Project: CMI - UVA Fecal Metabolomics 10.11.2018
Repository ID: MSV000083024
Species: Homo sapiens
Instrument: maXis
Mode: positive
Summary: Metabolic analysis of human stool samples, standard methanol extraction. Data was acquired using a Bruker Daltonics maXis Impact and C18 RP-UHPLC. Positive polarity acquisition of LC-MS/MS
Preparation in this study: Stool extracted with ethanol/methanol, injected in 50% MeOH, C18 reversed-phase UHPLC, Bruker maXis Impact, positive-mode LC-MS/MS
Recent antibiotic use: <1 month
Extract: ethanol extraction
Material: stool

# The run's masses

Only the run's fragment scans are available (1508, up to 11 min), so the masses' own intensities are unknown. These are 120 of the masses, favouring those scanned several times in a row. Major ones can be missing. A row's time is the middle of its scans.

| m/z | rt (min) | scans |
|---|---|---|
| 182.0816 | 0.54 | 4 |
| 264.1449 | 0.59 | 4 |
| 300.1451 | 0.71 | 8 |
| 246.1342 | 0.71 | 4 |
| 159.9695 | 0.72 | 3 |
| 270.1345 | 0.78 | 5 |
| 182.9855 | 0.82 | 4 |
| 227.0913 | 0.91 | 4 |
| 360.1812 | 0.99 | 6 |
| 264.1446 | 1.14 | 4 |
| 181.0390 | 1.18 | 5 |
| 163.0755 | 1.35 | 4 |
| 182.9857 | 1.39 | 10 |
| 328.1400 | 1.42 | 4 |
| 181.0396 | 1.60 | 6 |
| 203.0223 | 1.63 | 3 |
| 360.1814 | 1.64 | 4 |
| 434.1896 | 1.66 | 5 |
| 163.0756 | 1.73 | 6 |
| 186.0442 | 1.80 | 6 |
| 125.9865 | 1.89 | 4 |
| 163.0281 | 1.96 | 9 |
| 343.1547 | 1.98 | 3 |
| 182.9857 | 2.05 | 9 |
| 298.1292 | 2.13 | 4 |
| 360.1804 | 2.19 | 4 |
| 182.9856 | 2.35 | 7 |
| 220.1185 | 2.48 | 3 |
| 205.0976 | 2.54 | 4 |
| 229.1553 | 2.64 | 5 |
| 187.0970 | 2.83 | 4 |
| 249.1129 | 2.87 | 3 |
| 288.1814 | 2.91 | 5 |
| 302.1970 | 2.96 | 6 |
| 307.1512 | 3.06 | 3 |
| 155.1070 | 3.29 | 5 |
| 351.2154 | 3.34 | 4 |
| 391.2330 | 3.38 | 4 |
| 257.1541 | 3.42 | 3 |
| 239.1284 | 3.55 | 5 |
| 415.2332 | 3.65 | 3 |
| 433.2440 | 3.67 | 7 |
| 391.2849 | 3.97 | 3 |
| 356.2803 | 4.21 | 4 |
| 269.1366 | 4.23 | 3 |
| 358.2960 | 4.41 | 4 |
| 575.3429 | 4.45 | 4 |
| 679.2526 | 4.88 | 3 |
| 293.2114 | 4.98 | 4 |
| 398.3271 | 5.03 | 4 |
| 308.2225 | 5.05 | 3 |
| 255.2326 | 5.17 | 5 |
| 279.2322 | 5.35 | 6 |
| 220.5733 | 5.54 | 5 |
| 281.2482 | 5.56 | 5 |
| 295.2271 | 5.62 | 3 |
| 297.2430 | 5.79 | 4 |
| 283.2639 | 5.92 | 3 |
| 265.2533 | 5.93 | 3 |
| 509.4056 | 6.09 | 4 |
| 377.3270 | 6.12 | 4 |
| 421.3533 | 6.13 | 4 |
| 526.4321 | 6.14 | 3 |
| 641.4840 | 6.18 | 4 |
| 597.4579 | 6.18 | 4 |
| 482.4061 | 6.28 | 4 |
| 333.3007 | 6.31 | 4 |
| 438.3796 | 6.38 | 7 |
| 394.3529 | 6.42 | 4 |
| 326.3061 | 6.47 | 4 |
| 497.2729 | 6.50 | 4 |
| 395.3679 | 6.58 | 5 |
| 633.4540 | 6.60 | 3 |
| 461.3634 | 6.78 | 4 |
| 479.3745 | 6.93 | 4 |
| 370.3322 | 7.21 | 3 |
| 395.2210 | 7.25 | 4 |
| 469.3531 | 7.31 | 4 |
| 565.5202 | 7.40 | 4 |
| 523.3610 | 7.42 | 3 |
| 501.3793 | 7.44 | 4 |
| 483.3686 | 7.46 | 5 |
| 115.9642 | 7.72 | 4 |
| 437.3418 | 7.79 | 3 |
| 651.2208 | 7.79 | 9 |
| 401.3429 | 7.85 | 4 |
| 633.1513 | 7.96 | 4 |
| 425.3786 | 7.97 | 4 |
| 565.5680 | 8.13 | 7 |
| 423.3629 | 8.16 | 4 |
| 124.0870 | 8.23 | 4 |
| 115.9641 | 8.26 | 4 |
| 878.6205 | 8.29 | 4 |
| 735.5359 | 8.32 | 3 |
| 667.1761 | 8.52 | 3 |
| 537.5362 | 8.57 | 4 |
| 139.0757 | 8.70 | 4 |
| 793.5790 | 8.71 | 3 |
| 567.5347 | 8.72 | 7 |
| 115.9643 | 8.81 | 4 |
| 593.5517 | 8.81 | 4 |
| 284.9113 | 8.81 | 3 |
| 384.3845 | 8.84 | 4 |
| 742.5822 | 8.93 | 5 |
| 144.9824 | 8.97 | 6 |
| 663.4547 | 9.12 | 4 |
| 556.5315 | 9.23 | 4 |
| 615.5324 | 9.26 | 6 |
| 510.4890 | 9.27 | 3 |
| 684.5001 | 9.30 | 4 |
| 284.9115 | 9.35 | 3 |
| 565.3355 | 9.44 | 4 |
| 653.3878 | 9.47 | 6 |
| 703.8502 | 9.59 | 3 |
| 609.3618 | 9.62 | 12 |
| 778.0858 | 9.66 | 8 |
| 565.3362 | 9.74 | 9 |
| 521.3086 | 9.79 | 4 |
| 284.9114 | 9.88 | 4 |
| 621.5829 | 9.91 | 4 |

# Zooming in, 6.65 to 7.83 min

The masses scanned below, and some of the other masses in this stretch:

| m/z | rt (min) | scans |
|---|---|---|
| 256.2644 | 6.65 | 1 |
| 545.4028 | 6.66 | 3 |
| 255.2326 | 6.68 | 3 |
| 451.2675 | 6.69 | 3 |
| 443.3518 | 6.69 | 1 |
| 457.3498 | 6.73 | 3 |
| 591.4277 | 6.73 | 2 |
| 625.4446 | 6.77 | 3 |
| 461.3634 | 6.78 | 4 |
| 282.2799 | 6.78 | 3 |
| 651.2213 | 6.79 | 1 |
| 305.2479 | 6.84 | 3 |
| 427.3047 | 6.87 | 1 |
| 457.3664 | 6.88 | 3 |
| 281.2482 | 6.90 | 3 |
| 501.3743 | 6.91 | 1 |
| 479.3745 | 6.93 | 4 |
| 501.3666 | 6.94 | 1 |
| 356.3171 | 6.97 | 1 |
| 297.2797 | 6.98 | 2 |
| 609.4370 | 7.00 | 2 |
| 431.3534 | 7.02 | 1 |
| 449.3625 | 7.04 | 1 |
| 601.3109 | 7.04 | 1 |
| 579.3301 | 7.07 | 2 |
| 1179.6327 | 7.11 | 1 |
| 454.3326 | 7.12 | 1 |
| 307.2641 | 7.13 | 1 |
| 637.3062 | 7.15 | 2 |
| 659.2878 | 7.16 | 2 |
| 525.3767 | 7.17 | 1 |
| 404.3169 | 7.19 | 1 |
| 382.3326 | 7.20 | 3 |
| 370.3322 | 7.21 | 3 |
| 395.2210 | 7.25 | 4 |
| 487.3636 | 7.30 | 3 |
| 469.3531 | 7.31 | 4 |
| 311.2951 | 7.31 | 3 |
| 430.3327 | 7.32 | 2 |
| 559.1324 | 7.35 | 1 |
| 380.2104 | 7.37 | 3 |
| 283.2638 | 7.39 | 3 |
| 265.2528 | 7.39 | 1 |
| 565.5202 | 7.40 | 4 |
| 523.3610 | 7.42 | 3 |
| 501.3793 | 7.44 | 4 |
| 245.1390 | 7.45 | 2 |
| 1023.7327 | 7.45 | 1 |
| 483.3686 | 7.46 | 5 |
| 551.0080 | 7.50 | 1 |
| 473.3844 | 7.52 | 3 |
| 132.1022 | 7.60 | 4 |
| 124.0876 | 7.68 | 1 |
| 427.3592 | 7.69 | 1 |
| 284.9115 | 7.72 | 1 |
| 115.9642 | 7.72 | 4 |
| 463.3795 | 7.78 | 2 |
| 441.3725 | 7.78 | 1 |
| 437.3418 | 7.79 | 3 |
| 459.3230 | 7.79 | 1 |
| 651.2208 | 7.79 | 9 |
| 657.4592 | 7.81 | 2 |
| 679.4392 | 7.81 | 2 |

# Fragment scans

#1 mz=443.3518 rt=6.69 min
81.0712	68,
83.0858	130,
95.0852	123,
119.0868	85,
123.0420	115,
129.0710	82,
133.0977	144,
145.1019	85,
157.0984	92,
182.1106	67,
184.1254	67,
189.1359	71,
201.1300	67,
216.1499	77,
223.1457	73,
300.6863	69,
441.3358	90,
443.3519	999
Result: Best ion formula, uncertain: C29H47O3+. This scan alone may not settle the call.

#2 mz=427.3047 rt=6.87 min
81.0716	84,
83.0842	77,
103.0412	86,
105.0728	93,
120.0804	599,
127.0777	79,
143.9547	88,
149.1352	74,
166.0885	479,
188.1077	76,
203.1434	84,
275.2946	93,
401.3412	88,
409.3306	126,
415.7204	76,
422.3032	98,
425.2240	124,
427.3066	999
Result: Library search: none. No confident formula. Fragments with one fitting formula: 120.0804 C8H10N+. Commonly read as 120.0804 (phenylalanine immonium), though other structures fit.

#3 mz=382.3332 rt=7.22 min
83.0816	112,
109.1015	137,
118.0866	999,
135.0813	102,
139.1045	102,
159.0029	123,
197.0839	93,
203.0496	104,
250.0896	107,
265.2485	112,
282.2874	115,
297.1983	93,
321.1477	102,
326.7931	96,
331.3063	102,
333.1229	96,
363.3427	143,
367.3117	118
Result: Ion formula C23H44NO3+; adduct and structure open.

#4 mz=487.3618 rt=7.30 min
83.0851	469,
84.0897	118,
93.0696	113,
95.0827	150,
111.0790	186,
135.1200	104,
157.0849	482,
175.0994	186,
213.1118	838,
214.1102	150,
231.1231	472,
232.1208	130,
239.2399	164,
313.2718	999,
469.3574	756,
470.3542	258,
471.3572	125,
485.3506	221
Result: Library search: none. No confident formula. Fragments with one fitting formula: 93.0696 C7H9+, 83.0851 C6H11+.

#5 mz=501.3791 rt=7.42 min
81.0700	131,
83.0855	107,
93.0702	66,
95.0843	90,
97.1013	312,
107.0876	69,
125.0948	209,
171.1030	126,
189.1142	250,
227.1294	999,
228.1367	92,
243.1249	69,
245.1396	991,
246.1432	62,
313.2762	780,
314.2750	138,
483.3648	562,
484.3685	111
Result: Ion formula C28H53O7+; adduct and structure open. This scan alone may not settle the call.

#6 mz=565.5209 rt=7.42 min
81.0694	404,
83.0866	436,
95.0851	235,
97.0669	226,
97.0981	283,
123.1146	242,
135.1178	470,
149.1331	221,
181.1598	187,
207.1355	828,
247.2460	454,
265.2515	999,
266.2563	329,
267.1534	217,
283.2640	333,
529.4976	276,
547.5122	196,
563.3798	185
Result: Ion formula C36H69O4+; adduct and structure open.

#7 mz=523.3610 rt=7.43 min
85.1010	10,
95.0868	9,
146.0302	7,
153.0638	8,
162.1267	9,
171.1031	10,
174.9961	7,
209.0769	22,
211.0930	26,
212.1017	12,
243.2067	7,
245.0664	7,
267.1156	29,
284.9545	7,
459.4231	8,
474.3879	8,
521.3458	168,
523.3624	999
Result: Best ion formula, uncertain: C28H52NaO7+. This scan alone may not settle the call.

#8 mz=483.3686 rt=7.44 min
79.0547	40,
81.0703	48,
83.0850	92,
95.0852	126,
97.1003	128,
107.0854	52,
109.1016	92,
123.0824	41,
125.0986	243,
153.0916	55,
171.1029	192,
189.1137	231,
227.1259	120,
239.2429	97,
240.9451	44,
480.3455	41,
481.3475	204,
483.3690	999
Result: Ion formula C28H51O6+; adduct and structure open. Another ion of the same compound would help confirm this.

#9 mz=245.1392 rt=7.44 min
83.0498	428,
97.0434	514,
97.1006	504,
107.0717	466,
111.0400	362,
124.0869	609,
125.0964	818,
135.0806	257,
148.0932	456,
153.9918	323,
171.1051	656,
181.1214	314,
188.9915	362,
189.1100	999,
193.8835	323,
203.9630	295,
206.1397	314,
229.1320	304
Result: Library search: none. No confident formula. Fragments with one fitting formula: 125.0964 C8H13O+, 124.0869 C6H10N3+, 97.1006 C7H13+, 83.0498 C5H7O+.

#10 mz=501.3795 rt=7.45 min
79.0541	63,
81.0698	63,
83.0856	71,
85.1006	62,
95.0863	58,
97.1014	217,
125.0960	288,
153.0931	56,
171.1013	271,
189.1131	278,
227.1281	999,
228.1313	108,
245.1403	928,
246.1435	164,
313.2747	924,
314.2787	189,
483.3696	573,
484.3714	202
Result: Best ion formula, uncertain: C28H53O7+.
Peaks: 79.0541 = C6H7+; 81.0698 = C6H9+; 83.0856 = C6H11+; 85.1006 = C6H13+; 95.0863 = C7H11+; 97.1014 = C7H13+; 125.0960 = C8H13O+; 171.1013 = C9H15O3+; 189.1131 = C9H17O4+; 227.1281 = C12H19O4+; 313.2747 = C19H37O3+; 483.3696 = C28H51O6+ loss of H2O

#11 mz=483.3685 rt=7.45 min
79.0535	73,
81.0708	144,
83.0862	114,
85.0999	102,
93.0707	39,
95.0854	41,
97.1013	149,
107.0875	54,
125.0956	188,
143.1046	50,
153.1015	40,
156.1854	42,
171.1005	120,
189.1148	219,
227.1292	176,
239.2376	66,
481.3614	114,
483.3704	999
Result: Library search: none. No confident formula. Fragments with one fitting formula: 97.1013 C7H13+, 95.0854 C7H11+, 93.0707 C7H9+, 83.0862 C6H11+.

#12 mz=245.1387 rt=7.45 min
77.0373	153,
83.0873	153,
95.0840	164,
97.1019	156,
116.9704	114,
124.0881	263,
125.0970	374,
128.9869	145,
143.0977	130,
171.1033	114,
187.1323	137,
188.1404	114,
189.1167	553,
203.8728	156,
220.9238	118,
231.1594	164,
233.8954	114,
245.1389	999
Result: Best ion formula, uncertain: C12H21O5+. This spectrum alone may not be enough to confirm it.

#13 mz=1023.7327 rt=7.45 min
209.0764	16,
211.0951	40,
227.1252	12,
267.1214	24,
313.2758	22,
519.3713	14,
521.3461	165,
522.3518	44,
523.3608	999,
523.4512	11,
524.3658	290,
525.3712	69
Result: Best ion formula, uncertain: C56H104NaO14+. Some main peaks are unassigned, so the spectrum may be mixed.

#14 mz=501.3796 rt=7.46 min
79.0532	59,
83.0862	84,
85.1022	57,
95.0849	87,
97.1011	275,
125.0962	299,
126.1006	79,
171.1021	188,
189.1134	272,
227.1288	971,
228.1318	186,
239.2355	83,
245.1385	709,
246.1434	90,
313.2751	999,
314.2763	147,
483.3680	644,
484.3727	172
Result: Best ion formula, uncertain: C28H53O7+.
Peaks: 83.0862 = C6H11+; 85.1022 = C6H13+; 95.0849 = C7H11+; 97.1011 = C7H13+; 125.0962 = C8H13O+; 171.1021 = C9H15O3+; 227.1288 = C12H19O4+; 245.1385 = C12H21O5+; 313.2751 = C19H37O3+; 483.3680 = C28H51O6+ loss of H2O

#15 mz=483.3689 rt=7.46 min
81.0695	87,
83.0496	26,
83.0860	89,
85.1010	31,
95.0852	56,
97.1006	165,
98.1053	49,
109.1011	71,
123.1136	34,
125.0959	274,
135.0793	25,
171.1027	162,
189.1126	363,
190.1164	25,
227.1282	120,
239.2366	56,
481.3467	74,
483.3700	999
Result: Best ion formula, uncertain: C28H51O6+. Another ion of the same compound would help confirm this.
Peaks: 81.0695 = C6H9+; 83.0496 = C5H7O+; 83.0860 = C6H11+; 85.1010 = C6H13+; 95.0852 = C7H11+; 97.1006 = C7H13+; 109.1011 = C8H13+; 125.0959 = C8H13O+; 171.1027 = C9H15O3+; 189.1126 = C9H17O4+; 227.1282 = C12H19O4+; 239.2366 = C16H31O+; 483.3700 = precursor

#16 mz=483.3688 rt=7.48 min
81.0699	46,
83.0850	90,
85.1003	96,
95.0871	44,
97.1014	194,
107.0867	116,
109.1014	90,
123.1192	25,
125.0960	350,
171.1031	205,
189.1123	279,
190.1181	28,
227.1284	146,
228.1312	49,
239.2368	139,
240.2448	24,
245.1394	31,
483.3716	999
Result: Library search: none. No confident formula. Fragments with one fitting formula: 109.1014 C8H13+, 97.1014 C7H13+, 83.0850 C6H11+, 81.0699 C6H9+.

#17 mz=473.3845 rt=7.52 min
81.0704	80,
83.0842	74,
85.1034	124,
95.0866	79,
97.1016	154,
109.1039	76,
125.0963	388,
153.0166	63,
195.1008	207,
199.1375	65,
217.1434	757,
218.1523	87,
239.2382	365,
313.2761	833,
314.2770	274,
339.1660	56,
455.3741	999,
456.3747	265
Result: Best ion formula, uncertain: C27H53O6+. This scan alone may not settle the call.
Peaks: 81.0704 = C6H9+; 95.0866 = C7H11+; 97.1016 = C7H13+; 125.0963 = C8H13O+; 217.1434 = C11H21O4+; 239.2382 = C16H31O+; 455.3741 = C27H51O5+ loss of H2O

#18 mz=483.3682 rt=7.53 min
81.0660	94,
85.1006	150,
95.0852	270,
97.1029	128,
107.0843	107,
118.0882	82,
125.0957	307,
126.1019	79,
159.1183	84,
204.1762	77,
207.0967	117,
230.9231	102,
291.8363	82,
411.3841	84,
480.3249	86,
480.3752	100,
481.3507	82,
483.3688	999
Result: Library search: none. No confident formula. Fragments with one fitting formula: 95.0852 C7H11+, 85.1006 C6H13+.

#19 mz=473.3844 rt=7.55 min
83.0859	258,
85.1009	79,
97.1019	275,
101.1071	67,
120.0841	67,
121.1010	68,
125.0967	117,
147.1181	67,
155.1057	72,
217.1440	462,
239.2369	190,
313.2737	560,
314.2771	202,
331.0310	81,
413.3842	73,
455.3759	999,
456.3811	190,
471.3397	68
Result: Ion formula C27H53O6+; adduct and structure open.
Peaks: 83.0859 = C6H11+; 85.1009 = C6H13+; 97.1019 = C7H13+; 121.1010 = C9H13+; 125.0967 = C8H13O+; 217.1440 = C11H21O4+; 239.2369 = C16H31O+; 313.2737 = C19H37O3+

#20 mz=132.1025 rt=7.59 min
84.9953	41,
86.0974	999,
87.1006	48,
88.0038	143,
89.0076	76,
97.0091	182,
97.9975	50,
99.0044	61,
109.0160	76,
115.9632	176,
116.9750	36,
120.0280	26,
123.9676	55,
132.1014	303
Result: [M+H]+ of C6H13NO2; a weak lead is Leucine, CC(C)CC(N)C(=O)O or something close to it. Likely class: Carboxylic acids and derivatives. This scan alone may not settle the call.
Peaks: 86.0974 = C5H12N+ loss of CH2O2; 132.1014 = precursor

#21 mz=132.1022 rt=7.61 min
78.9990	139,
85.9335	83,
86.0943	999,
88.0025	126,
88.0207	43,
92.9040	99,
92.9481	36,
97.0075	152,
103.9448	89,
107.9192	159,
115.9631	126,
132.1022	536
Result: Ion formula C6H14NO2+; adduct and structure open.

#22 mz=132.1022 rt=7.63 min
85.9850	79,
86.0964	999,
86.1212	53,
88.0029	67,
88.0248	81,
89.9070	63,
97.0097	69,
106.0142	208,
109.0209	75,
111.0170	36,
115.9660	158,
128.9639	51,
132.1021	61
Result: [M+H]+ of C6H13NO2; a weak lead is Leucine, CC(C)CC(N)C(=O)O or something close to it. Likely class: Carboxylic acids and derivatives.
Peaks: 86.0964 = C5H12N+ loss of CH2O2; 132.1021 = precursor

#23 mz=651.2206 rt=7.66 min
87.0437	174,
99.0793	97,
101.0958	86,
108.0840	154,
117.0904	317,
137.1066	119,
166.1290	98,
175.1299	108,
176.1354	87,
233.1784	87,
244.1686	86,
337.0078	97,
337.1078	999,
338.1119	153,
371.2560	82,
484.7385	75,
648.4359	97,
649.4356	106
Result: Best ion formula, uncertain: C36H36NaO10+. This scan alone may not settle the call.
Peaks: 87.0437 = C4H7O2+; 101.0958 = C6H13O+; 117.0904 = C6H13O2+; 337.1078 = C20H17O5+

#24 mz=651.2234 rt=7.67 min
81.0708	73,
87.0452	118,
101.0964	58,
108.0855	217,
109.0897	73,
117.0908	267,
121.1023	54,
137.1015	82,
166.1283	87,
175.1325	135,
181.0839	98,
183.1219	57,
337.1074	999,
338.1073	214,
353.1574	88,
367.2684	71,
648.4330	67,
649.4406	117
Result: Best ion formula, uncertain: C36H36NaO10+. This scan alone may not settle the call.
Peaks: 81.0708 = C6H9+; 101.0964 = C6H13O+; 117.0908 = C6H13O2+; 121.1023 = C9H13+; 175.1325 = C9H19O3+; 181.0839 = C8H14NaO3+; 337.1074 = C20H17O5+; 353.1574 = C16H26NaO7+

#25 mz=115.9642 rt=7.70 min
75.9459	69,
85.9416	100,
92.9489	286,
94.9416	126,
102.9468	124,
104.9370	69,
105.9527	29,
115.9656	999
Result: Likely inorganic or metal-containing ion. This scan alone may not settle the call.

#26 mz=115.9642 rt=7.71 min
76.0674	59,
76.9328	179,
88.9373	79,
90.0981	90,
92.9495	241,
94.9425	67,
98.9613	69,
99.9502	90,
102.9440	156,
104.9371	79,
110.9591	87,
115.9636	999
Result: Likely inorganic or metal-containing ion.

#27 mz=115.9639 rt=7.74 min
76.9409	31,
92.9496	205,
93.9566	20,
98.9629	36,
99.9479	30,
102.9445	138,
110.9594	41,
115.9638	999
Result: Likely inorganic or metal-containing ion.

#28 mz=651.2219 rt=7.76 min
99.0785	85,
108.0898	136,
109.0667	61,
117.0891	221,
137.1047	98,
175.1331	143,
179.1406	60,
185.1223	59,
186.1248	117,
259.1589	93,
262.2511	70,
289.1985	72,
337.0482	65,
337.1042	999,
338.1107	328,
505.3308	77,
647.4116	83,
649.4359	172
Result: Best ion formula, uncertain: C36H36NaO10+.
Peaks: 175.1331 = C9H19O3+; 179.1406 = C10H20NaO+; 337.1042 = C18H18NaO5+; 338.1107 = C27H14+•

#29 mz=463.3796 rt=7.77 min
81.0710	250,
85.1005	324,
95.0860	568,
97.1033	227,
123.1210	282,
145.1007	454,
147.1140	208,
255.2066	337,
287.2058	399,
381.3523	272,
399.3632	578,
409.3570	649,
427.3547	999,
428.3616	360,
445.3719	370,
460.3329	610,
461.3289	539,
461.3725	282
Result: Best ion formula, uncertain: C29H51O4+. Some main peaks are unassigned, so the spectrum may be mixed.

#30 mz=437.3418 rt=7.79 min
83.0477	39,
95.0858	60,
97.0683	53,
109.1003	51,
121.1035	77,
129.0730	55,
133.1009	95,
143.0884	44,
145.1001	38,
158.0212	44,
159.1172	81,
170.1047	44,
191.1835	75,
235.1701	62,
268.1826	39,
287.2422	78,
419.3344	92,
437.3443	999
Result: Best ion formula, uncertain: C30H45O2+.

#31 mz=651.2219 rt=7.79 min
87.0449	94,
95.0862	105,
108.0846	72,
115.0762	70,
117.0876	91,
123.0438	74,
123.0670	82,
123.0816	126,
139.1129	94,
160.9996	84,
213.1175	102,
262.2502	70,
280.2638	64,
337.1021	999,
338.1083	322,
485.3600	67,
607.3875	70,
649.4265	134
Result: Best ion formula, uncertain: C36H36NaO10+.
Peaks: 87.0449 = C4H7O2+; 95.0862 = C7H11+; 115.0762 = C6H11O2+; 123.0438 = C7H7O2+

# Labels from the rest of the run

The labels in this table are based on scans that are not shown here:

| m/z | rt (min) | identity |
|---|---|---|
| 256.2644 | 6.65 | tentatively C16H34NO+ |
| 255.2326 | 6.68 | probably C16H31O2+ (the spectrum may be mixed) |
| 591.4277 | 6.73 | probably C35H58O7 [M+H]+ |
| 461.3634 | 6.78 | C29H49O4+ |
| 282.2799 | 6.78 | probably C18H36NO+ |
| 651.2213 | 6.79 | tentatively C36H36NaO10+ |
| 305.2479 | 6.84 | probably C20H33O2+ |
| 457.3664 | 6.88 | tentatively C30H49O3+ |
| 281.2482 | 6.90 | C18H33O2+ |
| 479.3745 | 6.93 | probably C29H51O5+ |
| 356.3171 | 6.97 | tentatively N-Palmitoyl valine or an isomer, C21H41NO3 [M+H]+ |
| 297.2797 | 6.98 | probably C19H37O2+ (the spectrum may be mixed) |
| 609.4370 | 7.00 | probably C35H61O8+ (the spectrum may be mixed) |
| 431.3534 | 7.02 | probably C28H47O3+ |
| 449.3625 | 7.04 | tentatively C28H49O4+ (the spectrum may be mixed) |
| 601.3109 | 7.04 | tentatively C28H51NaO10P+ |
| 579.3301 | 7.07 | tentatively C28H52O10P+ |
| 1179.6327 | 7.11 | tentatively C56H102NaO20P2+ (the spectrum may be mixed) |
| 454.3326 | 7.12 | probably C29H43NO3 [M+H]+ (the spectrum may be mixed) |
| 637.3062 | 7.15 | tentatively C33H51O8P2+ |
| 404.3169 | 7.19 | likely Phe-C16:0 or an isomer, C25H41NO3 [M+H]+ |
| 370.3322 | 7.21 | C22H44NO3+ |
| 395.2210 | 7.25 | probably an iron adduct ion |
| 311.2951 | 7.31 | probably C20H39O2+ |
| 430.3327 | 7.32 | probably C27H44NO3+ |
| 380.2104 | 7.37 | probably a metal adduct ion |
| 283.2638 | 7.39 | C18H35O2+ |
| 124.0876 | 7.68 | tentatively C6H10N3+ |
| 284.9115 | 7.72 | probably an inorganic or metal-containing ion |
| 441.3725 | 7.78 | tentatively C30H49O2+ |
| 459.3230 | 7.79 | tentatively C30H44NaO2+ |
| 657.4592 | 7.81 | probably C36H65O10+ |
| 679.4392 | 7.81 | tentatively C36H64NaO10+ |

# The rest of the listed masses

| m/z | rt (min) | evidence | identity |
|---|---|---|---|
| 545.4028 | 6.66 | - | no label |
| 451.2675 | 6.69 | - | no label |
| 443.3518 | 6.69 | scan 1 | tentatively C29H47O3+ |
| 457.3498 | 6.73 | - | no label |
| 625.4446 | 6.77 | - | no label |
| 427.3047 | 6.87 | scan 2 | no label |
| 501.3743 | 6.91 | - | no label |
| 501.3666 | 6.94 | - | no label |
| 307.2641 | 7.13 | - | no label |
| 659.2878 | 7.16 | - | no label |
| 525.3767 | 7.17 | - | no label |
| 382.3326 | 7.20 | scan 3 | probably C23H44NO3+ |
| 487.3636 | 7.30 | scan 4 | no label |
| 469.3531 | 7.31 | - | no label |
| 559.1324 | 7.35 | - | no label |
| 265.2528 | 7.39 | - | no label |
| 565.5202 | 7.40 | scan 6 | probably C36H69O4+ |
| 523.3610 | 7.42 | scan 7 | tentatively C28H52NaO7+ |
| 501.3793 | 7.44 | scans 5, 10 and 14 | probably C28H53O7+ |
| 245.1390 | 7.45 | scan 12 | tentatively C12H21O5+ |
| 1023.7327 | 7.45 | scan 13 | tentatively C56H104NaO14+ (the spectrum may be mixed) |
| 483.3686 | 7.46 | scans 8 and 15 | probably C28H51O6+ |
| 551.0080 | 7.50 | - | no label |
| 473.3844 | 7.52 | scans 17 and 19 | tentatively C27H53O6+ |
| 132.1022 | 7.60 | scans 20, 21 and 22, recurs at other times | tentatively Leucine or an isomer, C6H13NO2 [M+H]+ (perhaps background, or a peak's tail) |
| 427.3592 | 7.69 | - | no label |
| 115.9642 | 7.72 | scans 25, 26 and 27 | probably an inorganic or metal-containing ion |
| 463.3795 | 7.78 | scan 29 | tentatively C29H51O4+ (the spectrum may be mixed) |
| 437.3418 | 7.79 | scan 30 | tentatively C30H45O2+ |
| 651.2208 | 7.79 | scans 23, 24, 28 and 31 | tentatively C36H36NaO10+ |